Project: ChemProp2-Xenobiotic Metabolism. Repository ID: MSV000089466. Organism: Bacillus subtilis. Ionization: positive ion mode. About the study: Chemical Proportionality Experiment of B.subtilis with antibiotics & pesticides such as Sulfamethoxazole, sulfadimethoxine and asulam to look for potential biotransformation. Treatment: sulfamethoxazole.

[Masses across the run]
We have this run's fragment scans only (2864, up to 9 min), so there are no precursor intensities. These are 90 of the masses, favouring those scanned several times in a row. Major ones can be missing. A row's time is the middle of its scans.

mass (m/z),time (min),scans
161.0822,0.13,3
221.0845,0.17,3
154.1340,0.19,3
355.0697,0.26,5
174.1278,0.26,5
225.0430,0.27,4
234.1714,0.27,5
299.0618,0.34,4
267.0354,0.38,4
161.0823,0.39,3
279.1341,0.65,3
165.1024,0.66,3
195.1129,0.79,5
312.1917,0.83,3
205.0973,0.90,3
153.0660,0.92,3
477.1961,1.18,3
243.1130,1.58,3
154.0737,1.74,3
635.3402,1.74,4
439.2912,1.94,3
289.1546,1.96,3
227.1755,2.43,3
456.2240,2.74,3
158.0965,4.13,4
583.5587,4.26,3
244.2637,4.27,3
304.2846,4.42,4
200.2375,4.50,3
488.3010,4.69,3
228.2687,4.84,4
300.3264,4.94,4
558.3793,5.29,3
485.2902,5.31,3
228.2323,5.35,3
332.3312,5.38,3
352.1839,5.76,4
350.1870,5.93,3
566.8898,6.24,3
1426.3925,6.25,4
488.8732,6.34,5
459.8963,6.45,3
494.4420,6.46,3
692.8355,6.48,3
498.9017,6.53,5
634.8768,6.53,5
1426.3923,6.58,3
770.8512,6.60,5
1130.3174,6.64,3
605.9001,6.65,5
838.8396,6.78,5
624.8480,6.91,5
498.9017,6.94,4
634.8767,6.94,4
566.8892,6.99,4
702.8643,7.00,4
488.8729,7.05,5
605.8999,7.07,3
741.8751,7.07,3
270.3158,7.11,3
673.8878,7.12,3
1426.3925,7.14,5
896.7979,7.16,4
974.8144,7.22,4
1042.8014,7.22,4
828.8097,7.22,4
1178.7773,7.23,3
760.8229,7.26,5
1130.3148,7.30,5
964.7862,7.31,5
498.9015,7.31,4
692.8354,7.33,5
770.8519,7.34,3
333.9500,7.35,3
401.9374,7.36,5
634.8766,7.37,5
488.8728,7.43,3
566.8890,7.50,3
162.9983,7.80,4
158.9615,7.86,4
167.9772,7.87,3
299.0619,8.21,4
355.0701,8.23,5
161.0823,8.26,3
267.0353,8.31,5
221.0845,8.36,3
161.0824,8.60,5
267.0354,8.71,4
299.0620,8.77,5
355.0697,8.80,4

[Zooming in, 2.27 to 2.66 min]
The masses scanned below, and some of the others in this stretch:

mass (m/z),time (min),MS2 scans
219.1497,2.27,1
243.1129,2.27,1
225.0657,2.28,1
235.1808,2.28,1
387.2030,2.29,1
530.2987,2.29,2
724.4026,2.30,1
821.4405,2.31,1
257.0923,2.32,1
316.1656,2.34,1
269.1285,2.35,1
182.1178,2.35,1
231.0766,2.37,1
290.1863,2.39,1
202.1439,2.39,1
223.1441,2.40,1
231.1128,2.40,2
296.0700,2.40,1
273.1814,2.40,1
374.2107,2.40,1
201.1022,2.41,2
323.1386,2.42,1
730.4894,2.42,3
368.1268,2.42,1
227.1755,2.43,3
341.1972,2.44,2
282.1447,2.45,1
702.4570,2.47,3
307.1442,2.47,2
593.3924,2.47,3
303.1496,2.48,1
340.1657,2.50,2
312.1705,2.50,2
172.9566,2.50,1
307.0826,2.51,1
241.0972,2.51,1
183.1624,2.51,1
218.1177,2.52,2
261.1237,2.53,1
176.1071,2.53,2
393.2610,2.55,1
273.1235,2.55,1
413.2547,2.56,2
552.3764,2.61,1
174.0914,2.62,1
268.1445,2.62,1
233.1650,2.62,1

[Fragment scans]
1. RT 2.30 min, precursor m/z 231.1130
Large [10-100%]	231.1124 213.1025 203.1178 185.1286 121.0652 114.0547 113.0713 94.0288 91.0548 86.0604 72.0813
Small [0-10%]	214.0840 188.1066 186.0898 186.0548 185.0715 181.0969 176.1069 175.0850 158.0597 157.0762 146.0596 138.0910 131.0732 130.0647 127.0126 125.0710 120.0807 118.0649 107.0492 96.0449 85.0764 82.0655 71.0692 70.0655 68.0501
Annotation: Ion formula C13H15N2O2+; adduct and structure open.
Peak formulas, by exact mass: 231.1124 C13H15N2O2+ (precursor) | 213.1025 C13H13N2O+ | 203.1178 C12H15N2O+ | 188.1066 C12H14NO+ | 186.0548 C11H8NO2+ | 185.0715 C11H9N2O+ | 181.0969 C9H13N2O2+ | 176.1069 C11H14NO+ | 158.0597 C10H8NO+ | 157.0762 C10H9N2+ | 146.0596 C9H8NO+ | 138.0910 C8H12NO+ | 130.0647 C9H8N+ | 125.0710 C6H9N2O+ | 121.0652 C8H9O+ | 120.0807 C8H10N+ | 118.0649 C8H8N+ | 114.0547 C5H8NO2+ | 113.0713 C5H9N2O+ | 107.0492 C7H7O+ | 94.0288 C5H4NO+ | 91.0548 C7H7+ | 86.0604 C4H8NO+ | 85.0764 C4H9N2+ | 72.0813 C4H10N+ | 70.0655 C4H8N+ | 68.0501 C4H6N+

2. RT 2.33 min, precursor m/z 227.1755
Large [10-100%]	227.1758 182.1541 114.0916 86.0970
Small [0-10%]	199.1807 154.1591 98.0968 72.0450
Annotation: Ion formula C12H23N2O2+; adduct and structure open. Likely class: Carboxylic acids and derivatives.
Peak formulas, by exact mass: 227.1758 C12H23N2O2+ (precursor) | 199.1807 C11H23N2O+ | 182.1541 C11H20NO+ | 154.1591 C10H20N+ | 114.0916 C6H12NO+ | 86.0970 C5H12N+ | 72.0450 C3H6NO+

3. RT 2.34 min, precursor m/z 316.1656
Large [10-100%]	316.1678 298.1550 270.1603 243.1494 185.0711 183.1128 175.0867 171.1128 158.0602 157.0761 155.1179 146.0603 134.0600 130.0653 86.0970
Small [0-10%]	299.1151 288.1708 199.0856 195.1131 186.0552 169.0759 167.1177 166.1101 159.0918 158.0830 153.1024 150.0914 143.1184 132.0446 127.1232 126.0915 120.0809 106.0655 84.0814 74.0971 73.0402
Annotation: [M+H]+ of C17H21N3O3; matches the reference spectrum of CC(C)CC1NC(=O)C2CC3(O)c4ccccc4NC3N2C1=O. Stereochemistry is not determined. Belongs to Indoles and derivatives.
Peak formulas, by exact mass: 316.1678 C17H22N3O3+ (precursor) | 298.1550 C17H20N3O2+ | 288.1708 C16H22N3O2+ | 270.1603 C16H20N3O+ | 243.1494 C15H19N2O+ | 195.1131 C10H15N2O2+ | 185.0711 C11H9N2O+ | 183.1128 C9H15N2O2+ | 175.0867 C10H11N2O+ | 171.1128 C8H15N2O2+ | 169.0759 C11H9N2+ | 167.1177 C9H15N2O+ | 159.0918 C10H11N2+ | 158.0602 C10H8NO+ | 157.0761 C10H9N2+ | 155.1179 C8H15N2O+ | 150.0914 C9H12NO+ | 146.0603 C9H8NO+ | 143.1184 C7H15N2O+ | 134.0600 C8H8NO+ | 132.0446 C8H6NO+ | 130.0653 C9H8N+ | 127.1232 C7H15N2+ | 126.0915 C7H12NO+ | 120.0809 C8H10N+ | 86.0970 C5H12N+ | 84.0814 C5H10N+ | 73.0402 C2H5N2O+

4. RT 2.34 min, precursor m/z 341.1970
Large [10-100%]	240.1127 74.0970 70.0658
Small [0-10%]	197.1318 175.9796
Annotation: Tentative composition C19H25N4O2+. This ion alone may not settle the call.
Peak formulas, by exact mass: 240.1127 C14H14N3O+ | 74.0970 C4H12N+ | 70.0658 C4H8N+

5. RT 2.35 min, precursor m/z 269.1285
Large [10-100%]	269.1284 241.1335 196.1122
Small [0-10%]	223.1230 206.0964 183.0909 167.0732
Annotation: Likely formula C16H16N2O2 ([M+H]+, ion C16H17N2O2+).
Peak formulas, by exact mass: 269.1284 C16H17N2O2+ (precursor) | 241.1335 C15H17N2O+ | 223.1230 C15H15N2+ | 196.1122 C14H14N+
Chance of each structure for C16H16N2O2 [M+H]+: 1-butyl-9H-pyrido[3,4-b]indole-3-carboxylic acid, CCCCc1nc(C(=O)O)cc2c1[nH]c1ccccc12 (0.35) | CC(C)Cc1nc(C(=O)O)cc2c1[nH]c1ccccc12 (in silico) (0.12) | none of these (0.53)

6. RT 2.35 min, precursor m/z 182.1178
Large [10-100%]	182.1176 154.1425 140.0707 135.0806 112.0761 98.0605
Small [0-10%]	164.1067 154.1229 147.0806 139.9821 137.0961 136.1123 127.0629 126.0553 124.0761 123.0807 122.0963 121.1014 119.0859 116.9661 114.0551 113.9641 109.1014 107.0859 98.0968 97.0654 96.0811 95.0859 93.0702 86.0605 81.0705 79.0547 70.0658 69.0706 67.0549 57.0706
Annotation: Ion formula C10H16NO2+; adduct and structure open.
Peak formulas, by exact mass: 182.1176 C10H16NO2+ (precursor) | 164.1067 C10H14NO+ | 154.1229 C9H16NO+ | 147.0806 C10H11O+ | 140.0707 C7H10NO2+ | 137.0961 C9H13O+ | 136.1123 C9H14N+ | 135.0806 C9H11O+ | 126.0553 C6H8NO2+ | 124.0761 C7H10NO+ | 123.0807 C8H11O+ | 122.0963 C8H12N+ | 121.1014 C9H13+ | 119.0859 C9H11+ | 114.0551 C5H8NO2+ | 112.0761 C6H10NO+ | 109.1014 C8H13+ | 107.0859 C8H11+ | 98.0968 C6H12N+ | 98.0605 C5H8NO+ | 97.0654 C6H9O+ | 96.0811 C6H10N+ | 95.0859 C7H11+ | 93.0702 C7H9+ | 86.0605 C4H8NO+ | 81.0705 C6H9+ | 79.0547 C6H7+ | 70.0658 C4H8N+ | 69.0706 C5H9+ | 67.0549 C5H7+ | 57.0706 C4H9+

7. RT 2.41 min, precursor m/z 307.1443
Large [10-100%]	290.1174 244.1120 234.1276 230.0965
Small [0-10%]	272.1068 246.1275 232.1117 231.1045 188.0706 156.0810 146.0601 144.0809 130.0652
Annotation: Likely O=C(O)C1Cc2c([nH]c3ccccc23)C(Cc2ccccc2)N1 (C19H18N2O2, [M+H]+).
Peak formulas, by exact mass: 290.1174 C19H16NO2+ | 272.1068 C19H14NO+ | 244.1120 C18H14N+ | 234.1276 C17H16N+ | 230.0965 C17H12N+ | 188.0706 C11H10NO2+ | 146.0601 C9H8NO+ | 144.0809 C10H10N+ | 130.0652 C9H8N+ indolylmethyl (quinolinium)
Chance of each structure for C19H18N2O2 [M+H]+: O=C(O)C1Cc2c([nH]c3ccccc23)C(Cc2ccccc2)N1 (0.70) | none of these (0.30)

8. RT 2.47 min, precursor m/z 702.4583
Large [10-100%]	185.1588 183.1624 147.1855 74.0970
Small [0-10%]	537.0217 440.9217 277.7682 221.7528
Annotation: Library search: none. Formula candidates: C40H64NO9+, score 0.36. Fragments with one fitting formula: 74.0970 C4H12N+.

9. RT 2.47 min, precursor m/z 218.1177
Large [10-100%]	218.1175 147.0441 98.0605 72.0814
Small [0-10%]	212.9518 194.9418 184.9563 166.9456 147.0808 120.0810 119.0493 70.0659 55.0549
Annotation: Tentatively 3-(4-hydroxyphenyl)-1-pyrrolidin-1-ylprop-2-en-1-one, O=C(C=Cc1ccc(O)cc1)N1CCCC1 (C13H15NO2, [M+H]+). Likely class: Cinnamic acids and derivatives.
Peak formulas, by exact mass: 218.1175 C13H16NO2+ (precursor) | 147.0441 C9H7O2+ | 119.0493 C8H7O+ | 98.0605 C5H8NO+ | 72.0814 C4H10N+
Chance of each structure for C13H15NO2 [M+H]+: 3-(4-hydroxyphenyl)-1-pyrrolidin-1-ylprop-2-en-1-one, O=C(C=Cc1ccc(O)cc1)N1CCCC1 (0.64) | none of these (0.36)

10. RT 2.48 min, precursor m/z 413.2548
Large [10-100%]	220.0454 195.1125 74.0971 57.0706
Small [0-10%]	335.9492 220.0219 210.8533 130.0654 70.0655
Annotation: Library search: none. No formula scored well. Fragments with one fitting formula: 130.0654 C9H8N+, 70.0655 C4H8N+.

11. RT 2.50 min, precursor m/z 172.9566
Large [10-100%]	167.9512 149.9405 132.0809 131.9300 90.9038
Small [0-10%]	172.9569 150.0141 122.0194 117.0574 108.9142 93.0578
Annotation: Likely inorganic or metal-containing ion.

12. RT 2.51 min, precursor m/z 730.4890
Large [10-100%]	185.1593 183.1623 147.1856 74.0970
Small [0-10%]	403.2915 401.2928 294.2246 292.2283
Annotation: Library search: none. Formula candidates: C42H68NO9+, score 0.51. If right, neutral C42H67NO9, [M+H]+. Assuming C42H68NO9+: assigned product ions: 292.2283 C18H30NO2+, 74.0970 C4H12N+.

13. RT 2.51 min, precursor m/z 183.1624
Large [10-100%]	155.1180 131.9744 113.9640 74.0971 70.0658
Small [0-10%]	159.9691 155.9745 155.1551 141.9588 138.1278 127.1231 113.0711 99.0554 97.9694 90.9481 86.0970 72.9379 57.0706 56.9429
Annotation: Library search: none. No formula scored well. Fragments with one fitting formula: 138.1278 C9H16N+, 127.1231 C7H15N2+.

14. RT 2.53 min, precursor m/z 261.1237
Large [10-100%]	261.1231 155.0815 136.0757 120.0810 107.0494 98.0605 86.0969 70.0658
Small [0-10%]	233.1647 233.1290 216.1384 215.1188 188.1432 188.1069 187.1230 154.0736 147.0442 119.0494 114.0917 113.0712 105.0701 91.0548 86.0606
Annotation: Likely cyclo(tyrosyl-prolyl), O=C1NC(Cc2ccc(O)cc2)C(=O)N2CCCC12 or a close isomer (C14H16N2O3, [M+H]+).
Peak formulas, by exact mass: 261.1231 C14H17N2O3+ (precursor) | 233.1290 C13H17N2O2+ | 215.1188 C13H15N2O+ | 155.0815 C7H11N2O2+ | 147.0442 C9H7O2+ | 136.0757 C8H10NO+ | 120.0810 C8H10N+ | 113.0712 C5H9N2O+ | 107.0494 C7H7O+ | 98.0605 C5H8NO+ | 91.0548 C7H7+ | 86.0969 C5H12N+ | 86.0606 C4H8NO+ | 70.0658 C4H8N+

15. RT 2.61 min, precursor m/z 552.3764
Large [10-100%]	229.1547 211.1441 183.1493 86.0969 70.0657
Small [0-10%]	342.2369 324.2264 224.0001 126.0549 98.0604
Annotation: Likely formula C28H49N5O6 ([M+H]+, ion C28H50N5O6+).
Peak formulas, by exact mass: 229.1547 C11H21N2O3+ | 211.1441 C11H19N2O2+ | 183.1493 C10H19N2O+ | 86.0969 C5H12N+ | 70.0657 C4H8N+
Chance of each structure for C28H49N5O6 [M+H]+: CC(C)CC(N)C(=O)N1CCCC1C(=O)NC(CC(C)C)C(=O)N1CCCC1C(=O)NC(CC(C)C)C(=O)O (0.22) | CCC(C)C(N)C(=O)N1CCCC1C(=O)NC(C(=O)N1CCCC1C(=O)NC(C(=O)O)C(C)CC)C(C)CC (in silico) (0.14) | none of these (0.64)

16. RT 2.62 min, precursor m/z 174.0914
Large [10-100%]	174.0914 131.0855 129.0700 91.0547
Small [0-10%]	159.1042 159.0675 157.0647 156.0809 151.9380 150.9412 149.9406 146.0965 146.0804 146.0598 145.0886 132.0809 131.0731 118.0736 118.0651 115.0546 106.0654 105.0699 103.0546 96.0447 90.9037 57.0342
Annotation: Ion formula C11H12NO+; adduct and structure open.
Peak formulas, by exact mass: 174.0914 C11H12NO+ (precursor) | 159.0675 C10H9NO+• | 157.0647 C11H9O+ | 156.0809 C11H10N+ | 146.0965 C10H12N+ | 146.0598 C9H8NO+ | 132.0809 C9H10N+ | 131.0855 C10H11+ | 129.0700 C10H9+ | 118.0651 C8H8N+ | 115.0546 C9H7+ | 96.0447 C5H6NO+ | 91.0547 C7H7+ | 57.0342 C3H5O+

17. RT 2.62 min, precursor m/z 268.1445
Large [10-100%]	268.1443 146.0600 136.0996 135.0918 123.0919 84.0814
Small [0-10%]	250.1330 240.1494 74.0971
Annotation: Likely formula C16H17N3O ([M+H]+, ion C16H18N3O+).
Peak formulas, by exact mass: 268.1443 C16H18N3O+ (precursor) | 146.0600 C9H8NO+ | 136.0996 C8H12N2+• | 135.0918 C8H11N2+ | 123.0919 C7H11N2+ | 84.0814 C5H10N+

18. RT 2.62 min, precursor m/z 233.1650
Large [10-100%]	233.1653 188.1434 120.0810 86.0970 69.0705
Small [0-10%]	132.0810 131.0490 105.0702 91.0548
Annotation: Ion formula C14H21N2O+; adduct and structure open. Likely class: Carboxylic acids and derivatives.
Peak formulas, by exact mass: 233.1653 C14H21N2O+ (precursor) | 188.1434 C13H18N+ | 132.0810 C9H10N+ | 120.0810 C8H10N+ | 105.0702 C8H9+ | 86.0970 C5H12N+ | 69.0705 C5H9+

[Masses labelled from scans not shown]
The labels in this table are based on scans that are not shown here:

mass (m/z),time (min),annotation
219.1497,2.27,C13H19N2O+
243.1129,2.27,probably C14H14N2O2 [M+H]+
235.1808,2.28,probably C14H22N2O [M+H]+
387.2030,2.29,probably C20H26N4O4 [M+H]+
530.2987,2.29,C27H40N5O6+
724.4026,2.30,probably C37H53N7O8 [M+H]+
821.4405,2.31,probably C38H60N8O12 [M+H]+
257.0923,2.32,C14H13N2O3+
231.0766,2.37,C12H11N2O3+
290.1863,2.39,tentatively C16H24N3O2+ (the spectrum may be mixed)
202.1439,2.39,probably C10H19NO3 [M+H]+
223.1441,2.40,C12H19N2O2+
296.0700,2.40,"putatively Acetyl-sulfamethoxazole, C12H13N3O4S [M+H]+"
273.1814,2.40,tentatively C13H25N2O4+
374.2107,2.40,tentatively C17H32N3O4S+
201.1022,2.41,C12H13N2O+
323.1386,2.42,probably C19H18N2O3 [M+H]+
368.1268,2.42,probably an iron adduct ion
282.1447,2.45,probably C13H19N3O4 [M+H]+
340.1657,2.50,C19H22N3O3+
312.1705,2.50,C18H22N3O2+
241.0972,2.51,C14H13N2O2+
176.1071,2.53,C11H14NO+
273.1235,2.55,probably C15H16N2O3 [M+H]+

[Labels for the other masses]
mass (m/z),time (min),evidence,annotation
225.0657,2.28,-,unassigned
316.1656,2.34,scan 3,"putatively CC(C)CC1NC(=O)C2CC3(O)c4ccccc4NC3N2C1=O or an isomer, C17H21N3O3 [M+H]+"
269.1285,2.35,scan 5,probably C16H16N2O2 [M+H]+
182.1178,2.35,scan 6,C10H16NO2+
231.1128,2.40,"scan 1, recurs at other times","C13H15N2O2+ (perhaps background, or a peak's tail)"
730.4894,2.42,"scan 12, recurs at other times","unassigned (perhaps background, or a peak's tail)"
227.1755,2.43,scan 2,C12H23N2O2+
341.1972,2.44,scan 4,tentatively C19H25N4O2+
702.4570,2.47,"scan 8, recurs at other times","unassigned (perhaps background, or a peak's tail)"
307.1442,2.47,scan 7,"likely O=C(O)C1Cc2c([nH]c3ccccc23)C(Cc2ccccc2)N1, C19H18N2O2 [M+H]+"
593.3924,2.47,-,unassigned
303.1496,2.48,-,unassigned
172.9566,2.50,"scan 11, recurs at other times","probably an inorganic or metal-containing ion (perhaps background, or a peak's tail)"
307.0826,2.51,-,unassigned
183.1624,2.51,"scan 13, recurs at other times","unassigned (perhaps background, or a peak's tail)"
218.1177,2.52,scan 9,"tentatively 3-(4-hydroxyphenyl)-1-pyrrolidin-1-ylprop-2-en-1-one, C13H15NO2 [M+H]+"
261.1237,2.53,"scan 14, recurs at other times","likely cyclo(tyrosyl-prolyl) or an isomer, C14H16N2O3 [M+H]+ (perhaps background, or a peak's tail)"
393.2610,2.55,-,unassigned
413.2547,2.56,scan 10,unassigned
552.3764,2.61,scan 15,probably C28H49N5O6 [M+H]+
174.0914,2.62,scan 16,C11H12NO+
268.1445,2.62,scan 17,probably C16H17N3O [M+H]+
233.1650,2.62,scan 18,C14H21N2O+